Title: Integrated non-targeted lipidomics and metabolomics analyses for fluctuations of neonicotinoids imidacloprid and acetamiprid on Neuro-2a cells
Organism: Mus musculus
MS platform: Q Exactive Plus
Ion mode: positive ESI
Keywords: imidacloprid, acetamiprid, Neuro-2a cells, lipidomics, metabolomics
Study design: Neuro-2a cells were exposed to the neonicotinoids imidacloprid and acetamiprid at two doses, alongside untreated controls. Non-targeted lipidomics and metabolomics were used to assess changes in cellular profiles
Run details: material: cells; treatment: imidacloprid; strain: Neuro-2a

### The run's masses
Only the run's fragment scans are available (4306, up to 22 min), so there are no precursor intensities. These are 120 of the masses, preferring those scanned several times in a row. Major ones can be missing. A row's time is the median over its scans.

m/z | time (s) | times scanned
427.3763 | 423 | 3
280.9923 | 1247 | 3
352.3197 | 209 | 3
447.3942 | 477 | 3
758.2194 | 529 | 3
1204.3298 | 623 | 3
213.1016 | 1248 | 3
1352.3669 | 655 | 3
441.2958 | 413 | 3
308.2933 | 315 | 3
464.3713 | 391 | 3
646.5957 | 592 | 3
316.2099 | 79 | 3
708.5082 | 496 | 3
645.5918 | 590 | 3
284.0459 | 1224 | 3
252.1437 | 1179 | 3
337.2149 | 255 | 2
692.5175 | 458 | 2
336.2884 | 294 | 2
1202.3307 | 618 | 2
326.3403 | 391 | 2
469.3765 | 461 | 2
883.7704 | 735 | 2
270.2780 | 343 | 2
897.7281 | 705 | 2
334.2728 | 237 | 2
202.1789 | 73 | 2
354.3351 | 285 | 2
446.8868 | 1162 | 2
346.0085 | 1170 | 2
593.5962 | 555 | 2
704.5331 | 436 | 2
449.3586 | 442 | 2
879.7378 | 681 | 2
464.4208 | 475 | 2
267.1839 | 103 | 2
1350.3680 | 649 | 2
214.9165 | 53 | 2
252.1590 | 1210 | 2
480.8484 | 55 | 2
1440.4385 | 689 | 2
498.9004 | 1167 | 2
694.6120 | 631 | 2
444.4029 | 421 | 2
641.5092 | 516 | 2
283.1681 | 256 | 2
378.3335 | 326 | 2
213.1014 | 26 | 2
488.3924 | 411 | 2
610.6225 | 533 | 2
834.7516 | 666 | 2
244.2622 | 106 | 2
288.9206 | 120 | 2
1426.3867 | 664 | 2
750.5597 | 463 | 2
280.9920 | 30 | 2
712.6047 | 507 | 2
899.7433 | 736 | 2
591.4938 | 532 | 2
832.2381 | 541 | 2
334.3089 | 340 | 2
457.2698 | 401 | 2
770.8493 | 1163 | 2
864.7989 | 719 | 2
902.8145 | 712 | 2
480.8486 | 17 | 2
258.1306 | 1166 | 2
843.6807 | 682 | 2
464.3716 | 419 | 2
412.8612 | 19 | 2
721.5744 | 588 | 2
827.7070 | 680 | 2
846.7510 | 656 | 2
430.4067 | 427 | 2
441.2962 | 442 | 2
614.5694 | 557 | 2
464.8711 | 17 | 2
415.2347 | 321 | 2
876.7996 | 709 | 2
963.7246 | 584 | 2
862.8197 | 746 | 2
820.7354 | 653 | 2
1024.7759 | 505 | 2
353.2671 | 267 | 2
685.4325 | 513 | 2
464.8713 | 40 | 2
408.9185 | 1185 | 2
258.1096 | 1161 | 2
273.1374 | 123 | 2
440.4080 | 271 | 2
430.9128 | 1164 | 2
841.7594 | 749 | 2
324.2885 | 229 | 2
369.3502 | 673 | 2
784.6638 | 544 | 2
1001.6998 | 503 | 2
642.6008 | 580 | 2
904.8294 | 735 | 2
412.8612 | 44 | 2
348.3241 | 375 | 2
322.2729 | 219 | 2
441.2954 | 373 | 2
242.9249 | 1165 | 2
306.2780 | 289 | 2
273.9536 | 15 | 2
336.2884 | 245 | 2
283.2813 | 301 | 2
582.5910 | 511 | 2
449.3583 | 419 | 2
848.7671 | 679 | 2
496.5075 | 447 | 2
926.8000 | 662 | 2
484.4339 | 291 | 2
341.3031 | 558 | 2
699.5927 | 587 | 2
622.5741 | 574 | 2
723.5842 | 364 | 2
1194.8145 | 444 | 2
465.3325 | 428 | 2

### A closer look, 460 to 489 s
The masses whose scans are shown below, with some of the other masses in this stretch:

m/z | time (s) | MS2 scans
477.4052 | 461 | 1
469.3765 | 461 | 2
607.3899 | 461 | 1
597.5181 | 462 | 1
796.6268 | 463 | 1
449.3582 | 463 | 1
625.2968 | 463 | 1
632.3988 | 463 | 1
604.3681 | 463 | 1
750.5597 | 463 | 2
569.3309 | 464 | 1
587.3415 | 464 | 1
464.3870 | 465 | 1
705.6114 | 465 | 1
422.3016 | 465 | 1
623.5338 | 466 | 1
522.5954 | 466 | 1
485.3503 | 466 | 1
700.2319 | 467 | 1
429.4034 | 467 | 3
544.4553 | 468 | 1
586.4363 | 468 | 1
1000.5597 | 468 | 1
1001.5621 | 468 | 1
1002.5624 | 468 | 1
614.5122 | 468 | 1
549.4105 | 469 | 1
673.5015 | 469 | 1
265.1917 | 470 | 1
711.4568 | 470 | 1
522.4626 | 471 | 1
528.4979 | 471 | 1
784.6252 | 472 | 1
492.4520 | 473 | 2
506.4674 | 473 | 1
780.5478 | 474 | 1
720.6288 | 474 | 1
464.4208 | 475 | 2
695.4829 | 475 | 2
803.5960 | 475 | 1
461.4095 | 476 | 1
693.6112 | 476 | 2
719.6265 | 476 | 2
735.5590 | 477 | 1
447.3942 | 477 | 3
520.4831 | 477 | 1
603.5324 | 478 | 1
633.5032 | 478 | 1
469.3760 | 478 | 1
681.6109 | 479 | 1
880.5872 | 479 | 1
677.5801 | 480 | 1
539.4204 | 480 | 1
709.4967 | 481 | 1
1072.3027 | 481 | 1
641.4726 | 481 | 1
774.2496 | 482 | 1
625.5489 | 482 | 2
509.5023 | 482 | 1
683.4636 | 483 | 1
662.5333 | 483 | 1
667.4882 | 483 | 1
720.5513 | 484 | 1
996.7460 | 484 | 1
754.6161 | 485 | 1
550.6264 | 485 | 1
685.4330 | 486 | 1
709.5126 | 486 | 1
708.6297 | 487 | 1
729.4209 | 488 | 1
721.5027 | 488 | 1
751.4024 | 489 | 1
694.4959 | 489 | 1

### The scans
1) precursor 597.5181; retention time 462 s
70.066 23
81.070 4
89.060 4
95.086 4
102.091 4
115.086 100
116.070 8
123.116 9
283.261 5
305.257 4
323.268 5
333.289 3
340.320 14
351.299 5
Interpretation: Ion C35H69N2O5+, likely [M+H]+ of C35H68N2O5; structure open. Class: Carboxylic acids and derivatives.
Structure candidates for C35H68N2O5 [M+H]+, most likely first: CCCCCCCCCCCCCCCC(=O)OC(CCCCCC)CCCCCCC(=O)NC(CCCN)C(=O)O: 14%; CCCCCCCCCCCCCC(=O)OC(CCCCCCCCCCCCC)CC(=O)NC(CCCN)C(=O)O (in silico): 7%; 5-amino-2-(9-decanoyloxyicosanoylamino)pentanoic acid, CCCCCCCCCCCC(CCCCCCCC(=O)NC(CCCN)C(=O)O)OC(=O)CCCCCCCCC: 5%; not listed: 74%
Peak formulas, by exact mass: 70.066 C4H8N+; 95.086 C7H11+; 115.086 C5H11N2O+; 116.070 C5H10NO2+; 283.261 C18H35O2+; 323.268 C19H35N2O2+; 340.320 C21H42NO2+; 351.299 C21H39N2O2+

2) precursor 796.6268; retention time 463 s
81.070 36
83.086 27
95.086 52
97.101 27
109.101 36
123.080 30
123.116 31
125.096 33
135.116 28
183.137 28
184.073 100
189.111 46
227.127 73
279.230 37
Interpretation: Fragments with one fitting formula: 135.116 C10H15+, 109.101 C8H13+, 97.101 C7H13+, 95.086 C7H11+, 83.086 C6H11+, 81.070 C6H9+.

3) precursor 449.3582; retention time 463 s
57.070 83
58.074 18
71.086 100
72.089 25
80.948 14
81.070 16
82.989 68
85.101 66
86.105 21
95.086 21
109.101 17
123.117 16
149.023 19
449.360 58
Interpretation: Tentative composition C26H50NaO4+.
Structure candidates for C26H50O4 [M+Na]+, most likely first: Dioctyl sebacate, CCCCCCCCOC(=O)CCCCCCCCC(=O)OCCCCCCCC: 13%; bis (2ethylhexyl) sebacate, CCCCC(CC)COC(=O)CCCCCCCCC(=O)OCC(CC)CCCC: 9%; bis(6-methylheptyl) decanedioate, CC(C)CCCCCOC(=O)CCCCCCCCC(=O)OCCCCCC(C)C: 7%; bis(2-methylpropyl) octadecanedioate, CC(C)COC(=O)CCCCCCCCCCCCCCCCC(=O)OCC(C)C: 3%; not listed: 68%
Peak formulas, by exact mass: 57.070 C4H9+; 71.086 C5H11+; 81.070 C6H9+; 85.101 C6H13+; 95.086 C7H11+; 109.101 C8H13+; 449.360 precursor

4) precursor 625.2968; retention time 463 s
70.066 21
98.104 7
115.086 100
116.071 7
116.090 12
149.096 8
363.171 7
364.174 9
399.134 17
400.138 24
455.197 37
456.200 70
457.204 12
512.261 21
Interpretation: Fragments with one fitting formula: 116.071 C5H10NO2+, 115.086 C5H11N2O+, 70.066 C4H8N+. Commonly read as 70.066 (proline immonium), though other structures fit.

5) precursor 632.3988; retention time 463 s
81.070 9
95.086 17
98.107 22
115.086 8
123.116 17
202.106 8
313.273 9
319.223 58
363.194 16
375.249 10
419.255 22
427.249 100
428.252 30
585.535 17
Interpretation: Fragments with one fitting formula: 115.086 C5H11N2O+, 95.086 C7H11+, 81.070 C6H9+.

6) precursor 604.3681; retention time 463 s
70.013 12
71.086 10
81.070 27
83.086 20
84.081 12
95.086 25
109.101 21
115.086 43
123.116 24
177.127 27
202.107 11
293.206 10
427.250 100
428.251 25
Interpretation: Fragments with one fitting formula: 115.086 C5H11N2O+, 109.101 C8H13+, 95.086 C7H11+, 84.081 C5H10N+, 83.086 C6H11+, 81.070 C6H9+, 71.086 C5H11+.

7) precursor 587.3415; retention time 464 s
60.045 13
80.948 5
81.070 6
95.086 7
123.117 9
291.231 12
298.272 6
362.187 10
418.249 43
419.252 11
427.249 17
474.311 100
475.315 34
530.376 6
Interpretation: Fragments with one fitting formula: 95.086 C7H11+, 81.070 C6H9+, 60.045 C2H6NO+.

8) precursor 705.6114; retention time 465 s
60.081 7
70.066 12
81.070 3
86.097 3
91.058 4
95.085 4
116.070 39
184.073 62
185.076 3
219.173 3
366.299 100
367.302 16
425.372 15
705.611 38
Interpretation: Fragments with one fitting formula: 116.070 C5H10NO2+, 70.066 C4H8N+, 60.081 C3H10N+.

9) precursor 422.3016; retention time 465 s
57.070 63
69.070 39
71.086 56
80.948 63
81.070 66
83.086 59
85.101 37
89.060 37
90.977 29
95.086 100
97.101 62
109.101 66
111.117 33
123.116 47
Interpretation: Fragments with one fitting formula: 111.117 C8H15+, 109.101 C8H13+, 97.101 C7H13+, 95.086 C7H11+, 89.060 C4H9O2+, 85.101 C6H13+, 83.086 C6H11+, 81.070 C6H9+, 71.086 C5H11+, 69.070 C5H9+, 57.070 C4H9+. Commonly read as 89.060 (polyethylene glycol unit), though other structures fit. Candidate ion formulas, none certain: C21H45NO5P+, score 0.18.

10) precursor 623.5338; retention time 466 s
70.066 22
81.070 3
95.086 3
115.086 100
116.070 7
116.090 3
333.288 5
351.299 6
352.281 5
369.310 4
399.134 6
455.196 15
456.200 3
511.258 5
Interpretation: Ion C37H71N2O5+, likely [M+H]+ of C37H70N2O5; structure open. Class: Carboxylic acids and derivatives.
Structure candidates for C37H70N2O5 [M+H]+, most likely first: CCCCCCC=CCCCCCCCC(=O)OC(CCCCCCCC)CCCCCCC(=O)NC(CCCN)C(=O)O: 18%; CCCCCCC=CCCCCCCCC(=O)OC(CCCCCCCCCCCCC)CC(=O)NC(CCCN)C(=O)O (in silico): 6%; not listed: 76%
Peak formulas, by exact mass: 70.066 C4H8N+; 115.086 C5H11N2O+; 116.070 C5H10NO2+; 351.299 C21H39N2O2+; 369.310 C21H41N2O3+

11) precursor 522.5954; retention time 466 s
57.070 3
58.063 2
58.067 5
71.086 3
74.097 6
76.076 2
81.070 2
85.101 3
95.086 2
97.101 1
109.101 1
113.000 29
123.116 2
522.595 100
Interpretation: Fragments with one fitting formula: 95.086 C7H11+, 85.101 C6H13+, 81.070 C6H9+, 76.076 C3H10NO+, 74.097 C4H12N+, 71.086 C5H11+, 57.070 C4H9+.

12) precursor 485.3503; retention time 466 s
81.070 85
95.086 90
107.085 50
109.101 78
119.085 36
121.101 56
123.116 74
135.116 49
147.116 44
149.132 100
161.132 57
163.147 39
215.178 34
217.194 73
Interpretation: Fragments with one fitting formula: 163.147 C12H19+, 161.132 C12H17+, 149.132 C11H17+, 147.116 C11H15+, 135.116 C10H15+, 119.085 C9H11+, 109.101 C8H13+, 107.085 C8H11+, 95.086 C7H11+, 81.070 C6H9+. Candidate ion formulas, none certain: C33H45N2O+, score 0.42.

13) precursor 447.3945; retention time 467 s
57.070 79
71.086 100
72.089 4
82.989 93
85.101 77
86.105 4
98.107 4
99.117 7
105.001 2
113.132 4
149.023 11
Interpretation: Ion C26H56O3P+, likely [M+H]+ of C26H55O3P; structure open.
Peak formulas, by exact mass: 57.070 C4H9+; 71.086 C5H11+; 82.989 H4O3P+; 85.101 C6H13+; 99.117 C7H15+

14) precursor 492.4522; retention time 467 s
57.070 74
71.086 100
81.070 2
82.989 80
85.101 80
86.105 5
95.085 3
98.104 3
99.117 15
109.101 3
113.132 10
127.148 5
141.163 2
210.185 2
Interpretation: Fragments with one fitting formula: 127.148 C9H19+, 113.132 C8H17+, 99.117 C7H15+, 85.101 C6H13+, 71.086 C5H11+, 57.070 C4H9+.

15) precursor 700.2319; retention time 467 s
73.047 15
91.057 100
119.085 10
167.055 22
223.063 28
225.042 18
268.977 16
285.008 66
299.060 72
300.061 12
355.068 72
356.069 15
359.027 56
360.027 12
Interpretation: Likely siloxane background ion.

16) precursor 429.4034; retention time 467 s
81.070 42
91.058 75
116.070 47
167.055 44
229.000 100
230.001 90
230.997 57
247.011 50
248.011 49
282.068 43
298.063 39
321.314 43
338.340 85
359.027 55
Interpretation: Tentative composition C25H53N2O3+. This scan alone may not settle the call. Some main peaks are unassigned, so the spectrum may be mixed.

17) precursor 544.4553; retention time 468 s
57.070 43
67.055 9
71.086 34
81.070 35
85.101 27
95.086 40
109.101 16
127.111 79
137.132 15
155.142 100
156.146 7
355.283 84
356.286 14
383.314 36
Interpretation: Ion C31H62NO6+, likely [M+NH4]+ of C31H58O6; structure open. Class: Glycerolipids.
Peak formulas, by exact mass: 57.070 C4H9+; 67.055 C5H7+; 71.086 C5H11+; 81.070 C6H9+; 85.101 C6H13+; 95.086 C7H11+; 109.101 C8H13+; 127.111 C8H15O+; 137.132 C10H17+; 155.142 C10H19O+; 355.283 C21H39O4+; 383.314 C23H43O4+

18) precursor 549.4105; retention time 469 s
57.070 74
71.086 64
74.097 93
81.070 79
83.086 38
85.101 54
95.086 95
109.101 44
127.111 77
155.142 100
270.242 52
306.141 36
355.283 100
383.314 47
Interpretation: Elutes with scan 17, and the two masses fit one molecule, C31H58O6, as [M+NH4]+ there and [M+Na]+ here. So this ion is probably C31H58NaO6+.
Peak formulas, by exact mass: 57.070 C4H9+; 71.086 C5H11+; 81.070 C6H9+; 83.086 C6H11+; 85.101 C6H13+; 95.086 C7H11+; 109.101 C8H13+; 127.111 C8H15O+; 155.142 C10H19O+

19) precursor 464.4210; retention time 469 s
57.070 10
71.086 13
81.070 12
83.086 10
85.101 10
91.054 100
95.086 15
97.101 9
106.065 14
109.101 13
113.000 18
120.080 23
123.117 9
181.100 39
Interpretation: Appears at about the same time as scan 13, and together they fit one molecule, C26H55O3P, as [M+H]+ there and [M+NH4]+ here. That would make the ion C26H59NO3P+.
Peak formulas, by exact mass: 57.070 C4H9+; 71.086 C5H11+; 81.070 C6H9+; 83.086 C6H11+; 85.101 C6H13+; 91.054 C7H7+; 95.086 C7H11+; 97.101 C7H13+; 109.101 C8H13+

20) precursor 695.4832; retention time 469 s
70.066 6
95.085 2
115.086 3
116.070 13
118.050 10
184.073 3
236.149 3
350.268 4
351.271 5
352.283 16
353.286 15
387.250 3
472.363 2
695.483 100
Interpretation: Fragments with one fitting formula: 118.050 C4H8NO3+, 116.070 C5H10NO2+, 115.086 C5H11N2O+, 95.085 C7H11+, 70.066 C4H8N+. Commonly read as 70.066 (proline immonium), though other structures fit.

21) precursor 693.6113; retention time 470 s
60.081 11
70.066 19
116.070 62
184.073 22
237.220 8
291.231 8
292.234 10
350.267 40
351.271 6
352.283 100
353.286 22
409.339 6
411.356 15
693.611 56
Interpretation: Fragments with one fitting formula: 116.070 C5H10NO2+, 70.066 C4H8N+, 60.081 C3H10N+. Commonly read as 70.066 (proline immonium), though other structures fit.

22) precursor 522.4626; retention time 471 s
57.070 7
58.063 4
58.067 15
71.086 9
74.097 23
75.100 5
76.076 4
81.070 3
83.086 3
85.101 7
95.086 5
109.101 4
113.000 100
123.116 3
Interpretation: The ion is best explained as C29H65NO4P+.
Peak formulas, by exact mass: 57.070 C4H9+; 71.086 C5H11+; 74.097 C4H12N+; 76.076 C3H10NO+; 85.101 C6H13+; 95.086 C7H11+; 113.000 CH6O4P+

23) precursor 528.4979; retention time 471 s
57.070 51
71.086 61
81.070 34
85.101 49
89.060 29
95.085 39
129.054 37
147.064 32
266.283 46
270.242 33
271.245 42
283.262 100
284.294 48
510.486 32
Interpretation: Tentative composition C32H66NO4+. This ion alone may not settle the call.
Peak formulas, by exact mass: 57.070 C4H9+; 71.086 C5H11+; 81.070 C6H9+; 85.101 C6H13+; 95.085 C7H11+; 129.054 C6H9O3+; 147.064 C6H11O4+; 266.283 C18H36N+; 270.242 C16H32NO2+; 283.262 C18H35O2+; 284.294 C18H38NO+; 510.486 C32H64NO3+ (H2O lost)

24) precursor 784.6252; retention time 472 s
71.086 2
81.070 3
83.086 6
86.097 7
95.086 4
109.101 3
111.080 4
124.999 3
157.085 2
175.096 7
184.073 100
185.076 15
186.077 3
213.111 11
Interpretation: Fragments with one fitting formula: 86.097 C5H12N+, 83.086 C6H11+.

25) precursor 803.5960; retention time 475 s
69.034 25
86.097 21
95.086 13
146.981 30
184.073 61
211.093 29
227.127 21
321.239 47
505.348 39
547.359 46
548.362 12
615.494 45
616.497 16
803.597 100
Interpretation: Fragments with one fitting formula: 95.086 C7H11+, 86.097 C5H12N+, 69.034 C4H5O+.

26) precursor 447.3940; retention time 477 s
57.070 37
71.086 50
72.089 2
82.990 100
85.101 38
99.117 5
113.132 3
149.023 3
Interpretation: Ion C26H56O3P+, likely [M+H]+ of C26H55O3P; structure open.
Peak formulas, by exact mass: 57.070 C4H9+; 71.086 C5H11+; 82.990 H4O3P+; 85.101 C6H13+; 99.117 C7H15+

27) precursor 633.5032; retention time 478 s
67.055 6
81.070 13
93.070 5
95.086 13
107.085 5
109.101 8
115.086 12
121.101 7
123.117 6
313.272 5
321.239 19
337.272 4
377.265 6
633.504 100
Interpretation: Fragments with one fitting formula: 115.086 C5H11N2O+, 109.101 C8H13+, 107.085 C8H11+, 95.086 C7H11+, 93.070 C7H9+, 81.070 C6H9+, 67.055 C5H7+. Candidate ion formulas, none certain: C34H69N2O8+, score 0.27.

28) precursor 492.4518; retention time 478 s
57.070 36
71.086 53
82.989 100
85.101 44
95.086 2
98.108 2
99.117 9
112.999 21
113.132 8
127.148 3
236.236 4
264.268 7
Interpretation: Fragments with one fitting formula: 113.132 C8H17+, 99.117 C7H15+, 85.101 C6H13+, 71.086 C5H11+, 57.070 C4H9+.

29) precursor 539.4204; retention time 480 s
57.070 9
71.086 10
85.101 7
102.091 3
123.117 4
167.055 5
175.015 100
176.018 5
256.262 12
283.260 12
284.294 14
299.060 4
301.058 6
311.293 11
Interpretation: Fragments with one fitting formula: 85.101 C6H13+, 71.086 C5H11+, 57.070 C4H9+.

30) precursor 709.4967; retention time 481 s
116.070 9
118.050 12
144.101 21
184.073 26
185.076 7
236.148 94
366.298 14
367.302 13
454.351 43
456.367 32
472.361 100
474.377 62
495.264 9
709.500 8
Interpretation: Fragments with one fitting formula: 118.050 C4H8NO3+, 116.070 C5H10NO2+.

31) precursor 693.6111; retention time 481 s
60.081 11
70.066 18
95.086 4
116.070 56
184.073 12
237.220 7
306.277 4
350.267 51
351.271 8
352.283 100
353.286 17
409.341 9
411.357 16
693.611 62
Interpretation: Fragments with one fitting formula: 116.070 C5H10NO2+, 70.066 C4H8N+, 60.081 C3H10N+. Commonly read as 70.066 (proline immonium), though other structures fit. Candidate ion formulas, none certain: C42H81N2O5+, score 0.31.

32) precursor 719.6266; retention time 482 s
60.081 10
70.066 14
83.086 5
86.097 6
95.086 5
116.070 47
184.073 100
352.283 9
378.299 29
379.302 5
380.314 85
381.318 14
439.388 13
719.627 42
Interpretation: Fragments with one fitting formula: 116.070 C5H10NO2+, 86.097 C5H12N+, 70.066 C4H8N+, 60.081 C3H10N+.

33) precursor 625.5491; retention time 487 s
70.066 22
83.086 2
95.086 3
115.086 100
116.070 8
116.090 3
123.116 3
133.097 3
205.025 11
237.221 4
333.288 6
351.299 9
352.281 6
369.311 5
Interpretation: Tentatively CCCCCCCCCCCCCCCC(=O)OC(CCCCCCCCCCCCC)CC(=O)NC(CCCN)C(=O)O or a related isomer (C37H72N2O5, [M+H]+). Class: Carboxylic acids and derivatives.
Structure candidates for C37H72N2O5 [M+H]+, most likely first: CCCCCCCCCCCCCCCC(=O)OC(CCCCCCCCCCCCC)CC(=O)NC(CCCN)C(=O)O: 42%; CCCCCCCCCCCCCCCC(=O)OC(CCCCCCCC)CCCCCCC(=O)NC(CCCN)C(=O)O: 4%; not listed: 54%
Peak formulas, by exact mass: 70.066 C4H8N+; 115.086 C5H11N2O+; 116.070 C5H10NO2+; 333.288 C21H37N2O+; 351.299 C21H39N2O2+; 369.311 C21H41N2O3+

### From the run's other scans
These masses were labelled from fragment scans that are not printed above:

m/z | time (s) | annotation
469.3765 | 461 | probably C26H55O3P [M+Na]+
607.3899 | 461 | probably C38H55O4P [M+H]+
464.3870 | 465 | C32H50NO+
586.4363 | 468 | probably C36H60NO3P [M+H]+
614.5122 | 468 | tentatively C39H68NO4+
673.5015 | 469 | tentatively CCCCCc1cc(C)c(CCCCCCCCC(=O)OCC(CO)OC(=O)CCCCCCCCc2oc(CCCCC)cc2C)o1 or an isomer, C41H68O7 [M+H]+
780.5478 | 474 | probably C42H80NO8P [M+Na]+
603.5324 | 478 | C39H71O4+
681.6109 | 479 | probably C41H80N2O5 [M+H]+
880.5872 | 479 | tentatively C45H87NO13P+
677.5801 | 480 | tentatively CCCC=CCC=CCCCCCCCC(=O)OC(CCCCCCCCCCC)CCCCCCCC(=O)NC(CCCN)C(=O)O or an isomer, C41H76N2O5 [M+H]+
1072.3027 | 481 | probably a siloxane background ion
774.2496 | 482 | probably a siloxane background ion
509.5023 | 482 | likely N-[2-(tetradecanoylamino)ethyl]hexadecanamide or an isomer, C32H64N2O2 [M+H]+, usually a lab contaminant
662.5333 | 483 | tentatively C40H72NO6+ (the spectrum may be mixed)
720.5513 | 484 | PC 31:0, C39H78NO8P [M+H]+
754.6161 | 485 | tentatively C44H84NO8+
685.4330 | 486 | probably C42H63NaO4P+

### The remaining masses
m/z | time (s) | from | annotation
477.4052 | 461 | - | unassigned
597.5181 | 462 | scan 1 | probably C35H68N2O5 [M+H]+
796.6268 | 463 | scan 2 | unassigned
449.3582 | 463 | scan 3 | tentatively C26H50NaO4+
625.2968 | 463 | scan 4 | unassigned
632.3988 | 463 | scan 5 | unassigned
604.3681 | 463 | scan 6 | unassigned
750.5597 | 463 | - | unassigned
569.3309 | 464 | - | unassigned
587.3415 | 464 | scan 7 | unassigned
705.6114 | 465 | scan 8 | unassigned
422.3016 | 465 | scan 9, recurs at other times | unassigned (perhaps background, or a peak's tail)
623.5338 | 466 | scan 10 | probably C37H70N2O5 [M+H]+
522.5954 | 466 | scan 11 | unassigned
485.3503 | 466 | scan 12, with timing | probably [M+K]+ of the molecule that gives 469.3765 (C26H55O3P)
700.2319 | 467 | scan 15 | probably a siloxane background ion
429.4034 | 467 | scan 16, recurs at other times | tentatively C25H53N2O3+ (the spectrum may be mixed) (perhaps background, or a peak's tail)
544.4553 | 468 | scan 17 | probably C31H58O6 [M+NH4]+
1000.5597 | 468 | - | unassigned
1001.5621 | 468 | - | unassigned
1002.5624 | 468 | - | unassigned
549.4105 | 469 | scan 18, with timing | probably [M+Na]+ of the molecule that gives 544.4553 (C31H58O6)
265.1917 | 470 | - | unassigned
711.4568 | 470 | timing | probably [M+K]+ of the molecule that gives 673.5015 (C41H68O7)
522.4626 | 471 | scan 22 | C29H65NO4P+
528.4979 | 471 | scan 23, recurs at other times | tentatively C32H66NO4+ (perhaps background, or a peak's tail)
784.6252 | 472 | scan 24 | unassigned
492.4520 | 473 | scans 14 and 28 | unassigned
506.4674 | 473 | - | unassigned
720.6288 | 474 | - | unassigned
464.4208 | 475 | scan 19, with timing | probably [M+NH4]+ of the molecule that gives 447.3942 (C26H55O3P)
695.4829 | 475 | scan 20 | unassigned
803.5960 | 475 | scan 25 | unassigned
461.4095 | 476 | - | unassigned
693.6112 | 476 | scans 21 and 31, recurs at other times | unassigned (perhaps background, or a peak's tail)
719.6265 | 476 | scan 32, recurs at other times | unassigned (perhaps background, or a peak's tail)
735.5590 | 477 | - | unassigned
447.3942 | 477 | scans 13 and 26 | probably C26H55O3P [M+H]+
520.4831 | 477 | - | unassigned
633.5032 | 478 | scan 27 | unassigned
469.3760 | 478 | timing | probably [M+Na]+ of the molecule that gives 447.3942 (C26H55O3P)
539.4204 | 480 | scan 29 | unassigned
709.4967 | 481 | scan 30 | unassigned
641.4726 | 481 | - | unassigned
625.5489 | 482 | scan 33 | tentatively CCCCCCCCCCCCCCCC(=O)OC(CCCCCCCCCCCCC)CC(=O)NC(CCCN)C(=O)O or an isomer, C37H72N2O5 [M+H]+
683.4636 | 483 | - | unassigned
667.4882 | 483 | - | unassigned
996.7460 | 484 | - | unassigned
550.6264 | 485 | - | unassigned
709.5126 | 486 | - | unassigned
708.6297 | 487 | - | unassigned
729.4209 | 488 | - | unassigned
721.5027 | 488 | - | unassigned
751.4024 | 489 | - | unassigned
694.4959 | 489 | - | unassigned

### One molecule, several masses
- At 461 s, 2 masses probably come from one molecule, C26H55O3P: 469.3765 [M+Na]+ and 485.3503 [M+K]+.
- At 468 s, 2 masses probably come from one molecule, C31H58O6: 544.4553 [M+NH4]+ and 549.4105 [M+Na]+.
- At 469 s, 2 masses probably come from one molecule, tentatively CCCCCc1cc(C)c(CCCCCCCCC(=O)OCC(CO)OC(=O)CCCCCCCCc2oc(CCCCC)cc2C)o1 or an isomer (C41H68O7): 673.5015 [M+H]+ and 711.4568 [M+K]+.
- At 477 s, 3 masses probably come from one molecule, C26H55O3P: 447.3942 [M+H]+, 469.3760 [M+Na]+ and 464.4208 [M+NH4]+.